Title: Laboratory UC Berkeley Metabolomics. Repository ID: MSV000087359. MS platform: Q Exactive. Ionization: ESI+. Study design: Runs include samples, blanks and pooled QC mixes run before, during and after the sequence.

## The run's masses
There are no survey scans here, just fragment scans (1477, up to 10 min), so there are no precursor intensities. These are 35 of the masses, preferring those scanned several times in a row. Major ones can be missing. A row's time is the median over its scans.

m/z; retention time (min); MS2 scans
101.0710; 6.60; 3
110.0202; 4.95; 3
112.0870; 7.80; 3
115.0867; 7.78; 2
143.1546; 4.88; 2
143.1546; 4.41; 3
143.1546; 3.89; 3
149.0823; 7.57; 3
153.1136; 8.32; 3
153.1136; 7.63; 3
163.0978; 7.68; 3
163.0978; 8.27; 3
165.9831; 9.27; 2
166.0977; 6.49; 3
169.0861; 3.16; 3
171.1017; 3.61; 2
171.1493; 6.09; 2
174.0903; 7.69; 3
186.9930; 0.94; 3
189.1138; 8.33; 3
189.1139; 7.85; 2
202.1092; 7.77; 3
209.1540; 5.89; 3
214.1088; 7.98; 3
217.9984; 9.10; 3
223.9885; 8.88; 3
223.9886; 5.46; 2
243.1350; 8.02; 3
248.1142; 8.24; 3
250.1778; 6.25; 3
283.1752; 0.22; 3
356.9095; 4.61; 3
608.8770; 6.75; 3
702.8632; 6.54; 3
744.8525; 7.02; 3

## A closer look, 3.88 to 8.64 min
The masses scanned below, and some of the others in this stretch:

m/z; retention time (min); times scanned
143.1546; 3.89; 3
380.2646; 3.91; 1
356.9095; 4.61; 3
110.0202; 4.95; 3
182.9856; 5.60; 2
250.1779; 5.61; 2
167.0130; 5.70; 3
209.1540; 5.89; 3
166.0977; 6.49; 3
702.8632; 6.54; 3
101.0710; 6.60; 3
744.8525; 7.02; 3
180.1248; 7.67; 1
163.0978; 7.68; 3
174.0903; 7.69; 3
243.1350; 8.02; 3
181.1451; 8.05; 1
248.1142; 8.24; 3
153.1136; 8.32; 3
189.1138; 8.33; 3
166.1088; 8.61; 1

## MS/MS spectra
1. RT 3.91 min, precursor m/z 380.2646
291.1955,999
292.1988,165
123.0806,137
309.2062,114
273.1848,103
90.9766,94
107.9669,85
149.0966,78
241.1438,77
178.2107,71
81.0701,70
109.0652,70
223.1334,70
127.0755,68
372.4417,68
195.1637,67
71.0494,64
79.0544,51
C18H38NO7+; most likely C18H34O7 as [M+NH4]+. No structure assigned.
Peak assignments:
309.2062 = C18H29O4+
291.1955 = C18H27O3+
149.0966 = C10H13O+
127.0755 = C7H11O2+
123.0806 = C8H11O+
109.0652 = C7H9O+
81.0701 = C6H9+
79.0544 = C6H7+
71.0494 = C4H7O+

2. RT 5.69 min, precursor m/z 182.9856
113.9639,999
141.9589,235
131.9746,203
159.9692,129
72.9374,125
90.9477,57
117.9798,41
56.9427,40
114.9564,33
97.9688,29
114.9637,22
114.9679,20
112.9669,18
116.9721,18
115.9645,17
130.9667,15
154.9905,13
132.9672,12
Reads as inorganic or metal-containing ion.

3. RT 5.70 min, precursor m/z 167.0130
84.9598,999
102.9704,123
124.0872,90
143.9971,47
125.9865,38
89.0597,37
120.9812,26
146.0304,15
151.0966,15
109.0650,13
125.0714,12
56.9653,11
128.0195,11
Reads as inorganic or metal-containing ion.

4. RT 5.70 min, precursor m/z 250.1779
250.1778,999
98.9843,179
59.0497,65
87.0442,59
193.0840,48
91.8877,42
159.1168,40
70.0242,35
The ion is C13H25NNaO2+. This ion alone may not settle the call.

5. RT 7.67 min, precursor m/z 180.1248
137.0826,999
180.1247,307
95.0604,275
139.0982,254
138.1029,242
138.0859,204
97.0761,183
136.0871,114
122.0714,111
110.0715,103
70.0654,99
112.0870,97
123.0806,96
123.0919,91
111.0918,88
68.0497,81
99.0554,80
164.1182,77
The ion is C8H14N5+.
Peak assignments:
180.1247 = precursor
139.0982 = C6H11N4+ (loss of C2H3N)
138.1029 = C7H12N3+ (loss of CH2N2)
137.0826 = C6H9N4+ (loss of C2H5N)
136.0871 = C7H10N3+ (loss of CH4N2)
123.0919 = C7H11N2+ (loss of CH3N3)
122.0714 = C6H8N3+ (loss of C2H6N2)
112.0870 = C5H10N3+ (loss of C3H4N2)
111.0918 = C6H11N2+ (loss of C2H3N3)
110.0715 = C5H8N3+ (loss of C3H6N2)
97.0761 = C5H9N2+ (loss of C3H5N3)
95.0604 = C5H7N2+ (loss of C3H7N3)
70.0654 = C4H8N+ (loss of C4H6N4)
68.0497 = C4H6N+ (loss of C4H8N4)

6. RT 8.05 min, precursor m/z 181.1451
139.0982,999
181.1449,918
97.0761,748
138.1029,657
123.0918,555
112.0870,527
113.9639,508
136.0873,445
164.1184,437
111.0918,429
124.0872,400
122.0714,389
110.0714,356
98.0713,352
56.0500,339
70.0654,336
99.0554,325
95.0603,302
The ion is C9H17N4+. This ion alone may not settle the call.
Peak assignments:
181.1449 = precursor
164.1184 = C9H14N3+ (loss of NH3)
139.0982 = C6H11N4+ (loss of C3H6)
138.1029 = C7H12N3+ (loss of C2H5N)
136.0873 = C7H10N3+ (loss of C2H7N)
124.0872 = C6H10N3+ (loss of C3H7N)
123.0918 = C7H11N2+ (loss of C2H6N2)
122.0714 = C6H8N3+ (loss of C3H9N)
112.0870 = C5H10N3+ (loss of C4H7N)
111.0918 = C6H11N2+ (loss of C3H6N2)
110.0714 = C5H8N3+ (loss of C4H9N)
98.0713 = C4H8N3+ (loss of C5H9N)
97.0761 = C5H9N2+ (loss of C4H8N2)
95.0603 = C5H7N2+ (loss of C4H10N2)
70.0654 = C4H8N+ (loss of C5H9N3)
56.0500 = C3H6N+ (loss of C6H11N3)

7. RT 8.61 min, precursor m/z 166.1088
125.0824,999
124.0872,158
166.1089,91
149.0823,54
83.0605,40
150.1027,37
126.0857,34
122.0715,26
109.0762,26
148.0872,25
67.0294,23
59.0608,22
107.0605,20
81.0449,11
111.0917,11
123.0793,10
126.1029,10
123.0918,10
The ion is C7H12N5+.
Peak assignments:
166.1089 = precursor
149.0823 = C7H9N4+ (loss of NH3)
125.0824 = C5H9N4+ (loss of C2H3N)
124.0872 = C6H10N3+ (loss of CH2N2)
83.0605 = C4H7N2+ (loss of C3H5N3)

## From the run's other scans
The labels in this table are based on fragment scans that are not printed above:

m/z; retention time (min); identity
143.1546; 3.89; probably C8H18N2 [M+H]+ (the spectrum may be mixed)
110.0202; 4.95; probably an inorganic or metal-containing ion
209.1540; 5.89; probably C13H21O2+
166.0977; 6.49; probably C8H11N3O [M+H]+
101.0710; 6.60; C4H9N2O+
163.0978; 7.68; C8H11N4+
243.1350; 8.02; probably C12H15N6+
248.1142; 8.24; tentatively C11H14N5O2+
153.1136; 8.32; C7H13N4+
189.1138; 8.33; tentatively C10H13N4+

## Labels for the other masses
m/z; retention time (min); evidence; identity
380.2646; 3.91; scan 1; probably C18H34O7 [M+NH4]+
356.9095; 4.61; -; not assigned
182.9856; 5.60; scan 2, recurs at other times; probably an inorganic or metal-containing ion (perhaps background, or a peak's tail)
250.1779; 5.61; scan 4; probably C13H25NNaO2+
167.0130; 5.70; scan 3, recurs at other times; probably an inorganic or metal-containing ion (perhaps background, or a peak's tail)
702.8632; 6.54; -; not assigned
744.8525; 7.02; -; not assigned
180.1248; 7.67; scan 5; C8H14N5+
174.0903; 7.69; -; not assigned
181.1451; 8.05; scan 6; probably C9H17N4+
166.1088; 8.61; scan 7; C7H12N5+